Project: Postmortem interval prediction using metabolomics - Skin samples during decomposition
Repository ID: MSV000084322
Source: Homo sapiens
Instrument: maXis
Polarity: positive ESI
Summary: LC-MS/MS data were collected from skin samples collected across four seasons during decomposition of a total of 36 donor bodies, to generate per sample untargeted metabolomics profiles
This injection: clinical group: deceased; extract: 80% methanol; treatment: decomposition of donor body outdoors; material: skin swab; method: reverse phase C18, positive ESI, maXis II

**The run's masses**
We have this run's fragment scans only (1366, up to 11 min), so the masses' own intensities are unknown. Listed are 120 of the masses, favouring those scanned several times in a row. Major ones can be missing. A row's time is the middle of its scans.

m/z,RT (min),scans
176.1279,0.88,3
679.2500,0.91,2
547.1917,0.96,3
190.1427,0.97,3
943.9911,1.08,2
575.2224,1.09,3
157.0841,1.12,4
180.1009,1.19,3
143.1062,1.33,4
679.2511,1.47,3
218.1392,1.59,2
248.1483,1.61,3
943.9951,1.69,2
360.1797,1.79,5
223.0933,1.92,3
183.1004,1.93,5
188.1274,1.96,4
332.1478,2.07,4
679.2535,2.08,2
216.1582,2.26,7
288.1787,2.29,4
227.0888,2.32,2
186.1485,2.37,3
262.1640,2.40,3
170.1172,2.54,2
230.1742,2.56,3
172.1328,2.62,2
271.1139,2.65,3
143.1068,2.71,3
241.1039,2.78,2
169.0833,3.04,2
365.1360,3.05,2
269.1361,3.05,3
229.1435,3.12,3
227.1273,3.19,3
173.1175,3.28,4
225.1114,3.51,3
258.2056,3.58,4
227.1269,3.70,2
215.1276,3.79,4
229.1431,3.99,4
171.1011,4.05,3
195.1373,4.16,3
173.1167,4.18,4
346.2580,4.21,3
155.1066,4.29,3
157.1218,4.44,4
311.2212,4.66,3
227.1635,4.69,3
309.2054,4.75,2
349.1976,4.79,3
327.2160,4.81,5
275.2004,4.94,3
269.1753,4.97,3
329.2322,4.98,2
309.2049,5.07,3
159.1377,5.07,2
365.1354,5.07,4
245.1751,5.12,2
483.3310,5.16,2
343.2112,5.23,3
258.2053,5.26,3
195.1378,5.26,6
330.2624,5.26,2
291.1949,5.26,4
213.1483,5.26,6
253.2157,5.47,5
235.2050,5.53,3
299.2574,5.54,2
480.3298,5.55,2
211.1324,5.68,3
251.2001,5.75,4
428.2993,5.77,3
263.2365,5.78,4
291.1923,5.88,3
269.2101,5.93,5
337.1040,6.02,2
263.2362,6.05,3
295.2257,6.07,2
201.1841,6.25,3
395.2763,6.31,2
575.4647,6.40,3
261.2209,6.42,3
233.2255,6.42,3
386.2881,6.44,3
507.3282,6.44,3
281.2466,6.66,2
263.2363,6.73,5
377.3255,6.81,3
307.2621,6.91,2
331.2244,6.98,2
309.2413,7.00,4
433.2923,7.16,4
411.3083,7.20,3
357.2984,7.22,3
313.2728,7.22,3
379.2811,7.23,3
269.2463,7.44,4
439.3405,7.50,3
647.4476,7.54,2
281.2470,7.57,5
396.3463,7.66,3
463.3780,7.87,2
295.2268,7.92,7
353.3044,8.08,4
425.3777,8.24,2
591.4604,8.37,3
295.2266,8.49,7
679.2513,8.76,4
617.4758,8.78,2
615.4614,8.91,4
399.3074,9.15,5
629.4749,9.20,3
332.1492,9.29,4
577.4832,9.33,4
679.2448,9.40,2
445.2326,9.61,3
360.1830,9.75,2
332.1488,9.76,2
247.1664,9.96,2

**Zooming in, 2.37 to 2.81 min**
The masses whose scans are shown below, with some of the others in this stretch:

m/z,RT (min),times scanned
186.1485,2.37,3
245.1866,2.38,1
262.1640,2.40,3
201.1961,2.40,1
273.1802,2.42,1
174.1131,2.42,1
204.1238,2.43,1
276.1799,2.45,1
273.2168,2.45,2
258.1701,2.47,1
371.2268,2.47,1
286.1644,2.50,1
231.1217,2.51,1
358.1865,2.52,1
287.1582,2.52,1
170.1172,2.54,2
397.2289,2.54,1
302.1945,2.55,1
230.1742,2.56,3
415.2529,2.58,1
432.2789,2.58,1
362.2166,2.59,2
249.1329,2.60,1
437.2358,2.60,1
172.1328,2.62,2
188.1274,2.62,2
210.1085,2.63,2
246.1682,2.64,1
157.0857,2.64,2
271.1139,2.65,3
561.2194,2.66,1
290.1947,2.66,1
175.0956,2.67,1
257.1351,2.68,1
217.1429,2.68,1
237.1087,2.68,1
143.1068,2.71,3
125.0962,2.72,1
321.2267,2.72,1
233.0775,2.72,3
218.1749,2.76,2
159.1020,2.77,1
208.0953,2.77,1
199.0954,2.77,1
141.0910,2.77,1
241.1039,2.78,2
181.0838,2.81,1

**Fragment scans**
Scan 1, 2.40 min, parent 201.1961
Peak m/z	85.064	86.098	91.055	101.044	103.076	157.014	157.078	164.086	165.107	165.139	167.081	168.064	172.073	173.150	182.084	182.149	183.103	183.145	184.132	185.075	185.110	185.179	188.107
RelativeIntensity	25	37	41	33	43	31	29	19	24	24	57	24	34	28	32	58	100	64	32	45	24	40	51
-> Composition C11H25N2O+; not identified further. This scan alone may not settle the call.

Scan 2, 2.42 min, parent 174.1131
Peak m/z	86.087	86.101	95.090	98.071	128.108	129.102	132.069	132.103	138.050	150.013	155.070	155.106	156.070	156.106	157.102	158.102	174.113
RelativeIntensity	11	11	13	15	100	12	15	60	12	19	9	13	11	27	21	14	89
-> Composition C8H16NO3+; not identified further. This scan alone may not settle the call.

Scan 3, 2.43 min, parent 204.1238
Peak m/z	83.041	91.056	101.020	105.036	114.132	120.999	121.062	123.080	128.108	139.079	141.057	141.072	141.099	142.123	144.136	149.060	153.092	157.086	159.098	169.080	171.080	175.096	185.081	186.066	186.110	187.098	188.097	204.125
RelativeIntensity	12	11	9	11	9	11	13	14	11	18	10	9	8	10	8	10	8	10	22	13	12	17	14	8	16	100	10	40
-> C9H18NO4+; most likely C9H14O4 as [M+NH4]+. No structure assigned. This scan alone may not settle the call.
Ranked candidates for C9H14O4 [M+NH4]+: 5-(2-Methylpropyl)tetrahydro-2-oxo-3-furancarboxylic acid, CC(C)CC1CC(C(=O)O)C(=O)O1, p=0.11; 5-Butyltetrahydro-2-oxo-3-furancarboxylic acid, CCCCC1CC(C(=O)O)C(=O)O1, p=0.04; 3-(Carboxymethyl)-2,2-dimethylcyclobutanecarboxylic acid, CC1(C)C(CC(=O)O)CC1C(=O)O, p=0.03; 4-butyl-5-oxooxolane-2-carboxylic acid, CCCCC1CC(C(=O)O)OC1=O, p=0.03; none of these, p=0.79
Peaks: 123.080 C8H11O+; 157.086 C8H13O3+ loss of CH5NO; 175.096 C8H15O4+ loss of CH3N; 187.098 C9H15O4+ loss of NH3; 204.125 C9H18NO4+ (precursor)

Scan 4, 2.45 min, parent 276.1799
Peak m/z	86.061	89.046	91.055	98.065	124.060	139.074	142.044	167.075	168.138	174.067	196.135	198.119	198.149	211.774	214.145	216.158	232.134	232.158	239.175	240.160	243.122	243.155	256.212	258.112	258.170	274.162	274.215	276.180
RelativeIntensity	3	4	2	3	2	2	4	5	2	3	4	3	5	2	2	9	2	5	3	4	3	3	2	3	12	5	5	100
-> Tentative composition C13H26NO5+. This scan alone may not settle the call.

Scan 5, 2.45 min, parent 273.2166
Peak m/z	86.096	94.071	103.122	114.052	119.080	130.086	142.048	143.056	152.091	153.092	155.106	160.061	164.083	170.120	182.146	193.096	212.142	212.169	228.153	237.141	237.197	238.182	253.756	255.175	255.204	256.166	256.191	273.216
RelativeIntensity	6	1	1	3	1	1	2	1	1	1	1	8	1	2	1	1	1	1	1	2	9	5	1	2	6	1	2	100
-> Mass differences fit NH3 to 256.191, H2O + NH3 to 238.182, 2 H2O to 237.197. Low-mass fragments fit 103.122 C5H15N2+, 86.096 C5H12N+. Commonly read as 86.096 (leucine or isoleucine immonium), though other structures fit.

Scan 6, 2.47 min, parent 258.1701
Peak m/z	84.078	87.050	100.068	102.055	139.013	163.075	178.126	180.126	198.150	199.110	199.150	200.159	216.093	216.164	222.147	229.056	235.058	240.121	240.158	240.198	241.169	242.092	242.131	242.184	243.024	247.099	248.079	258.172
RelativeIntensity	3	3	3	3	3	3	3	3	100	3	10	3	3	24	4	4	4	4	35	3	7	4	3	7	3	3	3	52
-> C13H24NO4+; most likely C13H23NO4 as [M+H]+. No structure assigned.
Peaks: 198.150 C11H20NO2+ loss of C2H4O2; 240.158 C13H22NO3+ loss of H2O; 258.172 C13H24NO4+ (precursor)

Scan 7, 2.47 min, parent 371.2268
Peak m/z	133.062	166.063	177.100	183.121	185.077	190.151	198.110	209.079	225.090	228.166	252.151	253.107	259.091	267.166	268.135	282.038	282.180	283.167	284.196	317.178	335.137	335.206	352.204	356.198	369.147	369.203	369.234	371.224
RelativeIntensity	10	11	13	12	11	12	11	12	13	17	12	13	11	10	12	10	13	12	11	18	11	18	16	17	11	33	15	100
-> Composition C16H35O9+; not identified further. This scan alone may not settle the call. Much of the strong signal is not assigned to this ion.

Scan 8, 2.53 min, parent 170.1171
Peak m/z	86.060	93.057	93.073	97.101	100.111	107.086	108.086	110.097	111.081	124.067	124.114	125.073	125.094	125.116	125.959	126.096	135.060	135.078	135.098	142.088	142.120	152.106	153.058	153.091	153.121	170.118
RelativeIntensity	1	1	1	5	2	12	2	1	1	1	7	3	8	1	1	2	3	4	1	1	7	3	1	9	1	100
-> Composition C9H16NO2+; not identified further.
Peaks: 86.060 C4H8NO+ loss of C5H8O; 97.101 C7H13+ loss of C2H3NO2; 100.111 C6H14N+ loss of C3H2O2; 107.086 C8H11+ loss of CH5NO2; 110.097 C7H12N+ loss of C2H4O2; 111.081 C7H11O+ loss of C2H5NO; 124.114 C8H14N+ loss of CH2O2; 142.088 C7H12NO2+ loss of C2H4; 152.106 C9H14NO+ loss of H2O; 153.091 C9H13O2+ loss of NH3; 170.118 C9H16NO2+ (precursor)

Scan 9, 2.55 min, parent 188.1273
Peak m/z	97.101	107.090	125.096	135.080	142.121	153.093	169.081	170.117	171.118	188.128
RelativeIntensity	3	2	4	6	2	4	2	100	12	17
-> Level 3: related to the [M+H]+ ion of Azelaic acid, O=C(O)CCCCCCCC(=O)O, with +HN -O (-0.9840 Da). Formula C9H17NO3, [M+H]+. The link is tentative.
Peaks: 97.101 C7H13+ loss of C2H5NO3; 125.096 C8H13O+ loss of CH5NO2; 135.080 C9H11O+ loss of 2 H2O + NH3; 153.093 C9H13O2+ loss of H2O + NH3; 170.117 C9H16NO2+ loss of H2O; 188.128 C9H18NO3+ (precursor)

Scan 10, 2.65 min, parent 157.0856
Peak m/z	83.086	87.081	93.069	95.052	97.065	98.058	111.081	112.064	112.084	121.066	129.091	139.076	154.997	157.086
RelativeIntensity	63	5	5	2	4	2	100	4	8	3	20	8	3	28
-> Composition C8H13O3+; not identified further.
Peaks: 83.086 C6H11+ loss of C2H2O3; 87.081 C5H11O+ loss of C3H2O2; 93.069 C7H9+ loss of CH2O2 + H2O; 97.065 C6H9O+ loss of C2H4O2; 111.081 C7H11O+ loss of CH2O2; 129.091 C7H13O2+ loss of CO; 139.076 C8H11O2+ loss of H2O; 157.086 C8H13O3+ (precursor)

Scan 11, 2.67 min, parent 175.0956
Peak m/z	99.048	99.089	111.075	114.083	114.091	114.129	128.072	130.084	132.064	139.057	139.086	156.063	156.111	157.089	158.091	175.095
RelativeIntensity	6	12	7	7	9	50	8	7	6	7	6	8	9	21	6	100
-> Composition C8H15O4+; not identified further. This scan alone may not settle the call.

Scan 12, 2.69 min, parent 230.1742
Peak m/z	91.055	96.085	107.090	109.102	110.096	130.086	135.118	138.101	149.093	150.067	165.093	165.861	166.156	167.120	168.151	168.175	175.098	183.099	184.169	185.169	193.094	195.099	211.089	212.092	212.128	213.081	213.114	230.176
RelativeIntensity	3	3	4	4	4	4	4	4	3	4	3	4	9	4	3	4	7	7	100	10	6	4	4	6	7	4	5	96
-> C12H24NO3+; most likely C12H23NO3 as [M+H]+. No structure assigned.
Peaks: 184.169 C11H22NO+ loss of CH2O2; 230.176 C12H24NO3+ (precursor)

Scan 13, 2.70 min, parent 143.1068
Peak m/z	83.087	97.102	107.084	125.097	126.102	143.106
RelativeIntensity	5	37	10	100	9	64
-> Composition C8H15O2+; not identified further.
Peaks: 83.087 C6H11+ loss of C2H4O2; 97.102 C7H13+ loss of CH2O2; 107.084 C8H11+ loss of 2 H2O; 125.097 C8H13O+ loss of H2O; 143.106 C8H15O2+ (precursor)

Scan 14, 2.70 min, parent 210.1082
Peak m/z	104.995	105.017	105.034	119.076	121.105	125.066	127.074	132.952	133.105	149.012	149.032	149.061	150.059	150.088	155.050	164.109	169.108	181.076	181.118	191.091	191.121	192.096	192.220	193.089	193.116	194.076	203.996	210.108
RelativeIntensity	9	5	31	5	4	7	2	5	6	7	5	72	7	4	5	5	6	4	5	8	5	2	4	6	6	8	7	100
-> Comes out with scan 9, and together they fit one molecule, C9H17NO3, as [M+H]+ there and [M+Na]+ here. The ion is then C9H17NNaO3+.

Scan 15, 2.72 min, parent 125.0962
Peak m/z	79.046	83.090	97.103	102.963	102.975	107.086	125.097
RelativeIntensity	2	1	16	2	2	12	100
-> Composition C8H13O+; not identified further. This scan alone may not settle the call.

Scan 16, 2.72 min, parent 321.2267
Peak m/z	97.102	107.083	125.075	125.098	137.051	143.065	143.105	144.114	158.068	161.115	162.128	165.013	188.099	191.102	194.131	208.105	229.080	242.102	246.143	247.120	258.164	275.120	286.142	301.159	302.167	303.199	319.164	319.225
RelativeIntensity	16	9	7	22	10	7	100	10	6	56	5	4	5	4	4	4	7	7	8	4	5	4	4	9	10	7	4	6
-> Composition C16H33O6+; not identified further. This scan alone may not settle the call.
Peaks: 97.102 C7H13+; 143.105 C8H15O2+

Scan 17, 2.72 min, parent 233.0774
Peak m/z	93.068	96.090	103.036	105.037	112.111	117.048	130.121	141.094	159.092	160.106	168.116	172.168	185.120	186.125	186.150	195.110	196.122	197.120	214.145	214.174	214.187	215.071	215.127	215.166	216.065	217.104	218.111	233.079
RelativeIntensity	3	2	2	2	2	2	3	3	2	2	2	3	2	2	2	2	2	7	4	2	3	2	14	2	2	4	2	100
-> Tentative composition C11H14NaO4+. Another ion of the same compound would help confirm this.

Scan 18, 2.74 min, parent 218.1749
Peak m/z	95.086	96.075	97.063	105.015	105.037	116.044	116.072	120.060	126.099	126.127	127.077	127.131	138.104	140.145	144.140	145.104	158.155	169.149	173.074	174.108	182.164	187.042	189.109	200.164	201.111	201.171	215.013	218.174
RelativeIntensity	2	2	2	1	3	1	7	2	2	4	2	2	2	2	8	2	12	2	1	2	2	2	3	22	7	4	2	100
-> Composition C11H24NO3+; not identified further.
Peaks: 95.086 C7H11+; 97.063 C6H9O+; 116.072 C5H10NO2+; 126.127 C8H16N+ loss of C3H8O3; 144.140 C8H18NO+ loss of C3H6O2; 158.155 C9H20NO+ loss of C2H4O2; 200.164 C11H22NO2+ loss of H2O; 218.174 C11H24NO3+ (precursor)

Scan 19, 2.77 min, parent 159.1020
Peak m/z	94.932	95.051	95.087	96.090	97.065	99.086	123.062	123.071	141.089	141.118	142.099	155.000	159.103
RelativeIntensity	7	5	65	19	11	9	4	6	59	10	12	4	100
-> C8H15O3+; most likely C8H14O3 as [M+H]+. No structure assigned.
Peaks: 95.087 C7H11+ loss of CH2O2 + H2O; 97.065 C6H9O+ loss of C2H6O2; 141.089 C8H13O2+ loss of H2O; 159.103 C8H15O3+ (precursor)

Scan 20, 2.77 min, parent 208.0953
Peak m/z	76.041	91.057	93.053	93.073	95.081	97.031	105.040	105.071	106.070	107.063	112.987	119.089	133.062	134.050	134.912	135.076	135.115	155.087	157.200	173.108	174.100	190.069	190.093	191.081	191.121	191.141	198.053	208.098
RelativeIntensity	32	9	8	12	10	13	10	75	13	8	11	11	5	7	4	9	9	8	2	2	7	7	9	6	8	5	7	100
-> C11H14NO3+; most likely C11H13NO3 as [M+H]+. No structure assigned.

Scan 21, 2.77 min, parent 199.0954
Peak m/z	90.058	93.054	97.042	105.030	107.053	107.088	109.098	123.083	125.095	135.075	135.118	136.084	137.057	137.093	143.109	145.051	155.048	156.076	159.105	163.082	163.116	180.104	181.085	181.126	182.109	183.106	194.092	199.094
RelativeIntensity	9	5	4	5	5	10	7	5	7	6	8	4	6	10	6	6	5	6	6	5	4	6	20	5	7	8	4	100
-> Mass differences fit H2O to 181.085, C2H2O3 to 125.095. Low-mass fragments fit 143.109 C8H15O2+, 93.054 C3H9O3+.

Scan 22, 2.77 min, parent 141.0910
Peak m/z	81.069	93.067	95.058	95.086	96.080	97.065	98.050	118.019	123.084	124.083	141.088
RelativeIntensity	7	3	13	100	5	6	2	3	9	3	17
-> Appears at about the same time as scan 19, and the two masses fit one molecule, C8H14O3, as [M+H]+ there and [M+H-H2O]+ here. So this ion is probably C8H13O2+.
Peaks: 81.069 C6H9+ loss of C2H4O2; 95.086 C7H11+ loss of CH2O2; 97.065 C6H9O+ loss of C2H4O

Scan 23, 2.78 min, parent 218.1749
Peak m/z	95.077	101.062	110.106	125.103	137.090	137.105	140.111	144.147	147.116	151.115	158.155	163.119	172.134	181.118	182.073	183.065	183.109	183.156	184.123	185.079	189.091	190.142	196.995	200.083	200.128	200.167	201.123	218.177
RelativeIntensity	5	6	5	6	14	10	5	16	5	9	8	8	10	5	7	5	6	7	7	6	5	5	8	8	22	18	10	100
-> Tentative composition C11H24NO3+.

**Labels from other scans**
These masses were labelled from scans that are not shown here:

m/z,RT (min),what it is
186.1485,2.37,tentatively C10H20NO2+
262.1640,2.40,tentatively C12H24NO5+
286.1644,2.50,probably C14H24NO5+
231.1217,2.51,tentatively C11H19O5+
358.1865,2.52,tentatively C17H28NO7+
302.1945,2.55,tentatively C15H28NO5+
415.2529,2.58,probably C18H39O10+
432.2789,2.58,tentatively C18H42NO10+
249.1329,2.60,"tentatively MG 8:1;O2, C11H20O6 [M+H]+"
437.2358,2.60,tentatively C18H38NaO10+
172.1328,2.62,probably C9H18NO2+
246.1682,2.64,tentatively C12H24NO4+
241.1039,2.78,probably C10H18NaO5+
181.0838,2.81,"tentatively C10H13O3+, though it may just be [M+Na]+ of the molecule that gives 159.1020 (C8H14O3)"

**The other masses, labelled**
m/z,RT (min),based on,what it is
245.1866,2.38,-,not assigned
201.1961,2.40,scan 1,probably C11H25N2O+
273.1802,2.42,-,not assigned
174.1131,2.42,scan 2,probably C8H16NO3+
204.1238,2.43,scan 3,probably C9H14O4 [M+NH4]+
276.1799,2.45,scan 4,tentatively C13H26NO5+
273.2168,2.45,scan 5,not assigned
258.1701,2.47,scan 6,probably C13H23NO4 [M+H]+
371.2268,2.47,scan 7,probably C16H35O9+ (the spectrum may be mixed)
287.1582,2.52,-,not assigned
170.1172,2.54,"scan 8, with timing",probably [M+H-H2O]+ of the molecule that gives 188.1274 (C9H17NO3)
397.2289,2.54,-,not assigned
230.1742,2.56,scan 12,probably C12H23NO3 [M+H]+
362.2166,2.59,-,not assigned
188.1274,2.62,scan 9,probably C9H17NO3 [M+H]+
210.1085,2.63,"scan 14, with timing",probably [M+Na]+ of the molecule that gives 188.1274 (C9H17NO3)
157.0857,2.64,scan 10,C8H13O3+
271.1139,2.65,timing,probably [M+Na]+ of the molecule that gives 249.1329 (tentatively MG 8:1;O2)
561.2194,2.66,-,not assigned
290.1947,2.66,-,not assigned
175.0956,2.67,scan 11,probably C8H15O4+
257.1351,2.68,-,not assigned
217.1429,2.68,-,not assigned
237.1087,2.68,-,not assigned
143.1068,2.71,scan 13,C8H15O2+
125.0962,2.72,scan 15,probably C8H13O+
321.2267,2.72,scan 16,probably C16H33O6+
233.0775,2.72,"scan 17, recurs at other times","tentatively C11H14NaO4+ (perhaps background, or a peak's tail)"
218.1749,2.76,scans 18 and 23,C11H24NO3+
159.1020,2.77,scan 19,probably C8H14O3 [M+H]+
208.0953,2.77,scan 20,probably C11H13NO3 [M+H]+
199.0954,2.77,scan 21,not assigned
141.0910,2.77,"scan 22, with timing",probably [M+H-H2O]+ of the molecule that gives 159.1020 (C8H14O3)

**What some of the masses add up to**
- At 2.60 min, 2 masses probably come from one molecule, tentatively MG 8:1;O2 (C11H20O6): 249.1329 [M+H]+ and 271.1139 [M+Na]+.
- At 2.62 min, 3 masses probably come from one molecule, C9H17NO3: 188.1274 [M+H]+, 210.1085 [M+Na]+ and 170.1172 [M+H-H2O]+.
- At 2.77 min, 2 masses probably come from one molecule, C8H14O3: 159.1020 [M+H]+ and 141.0910 [M+H-H2O]+.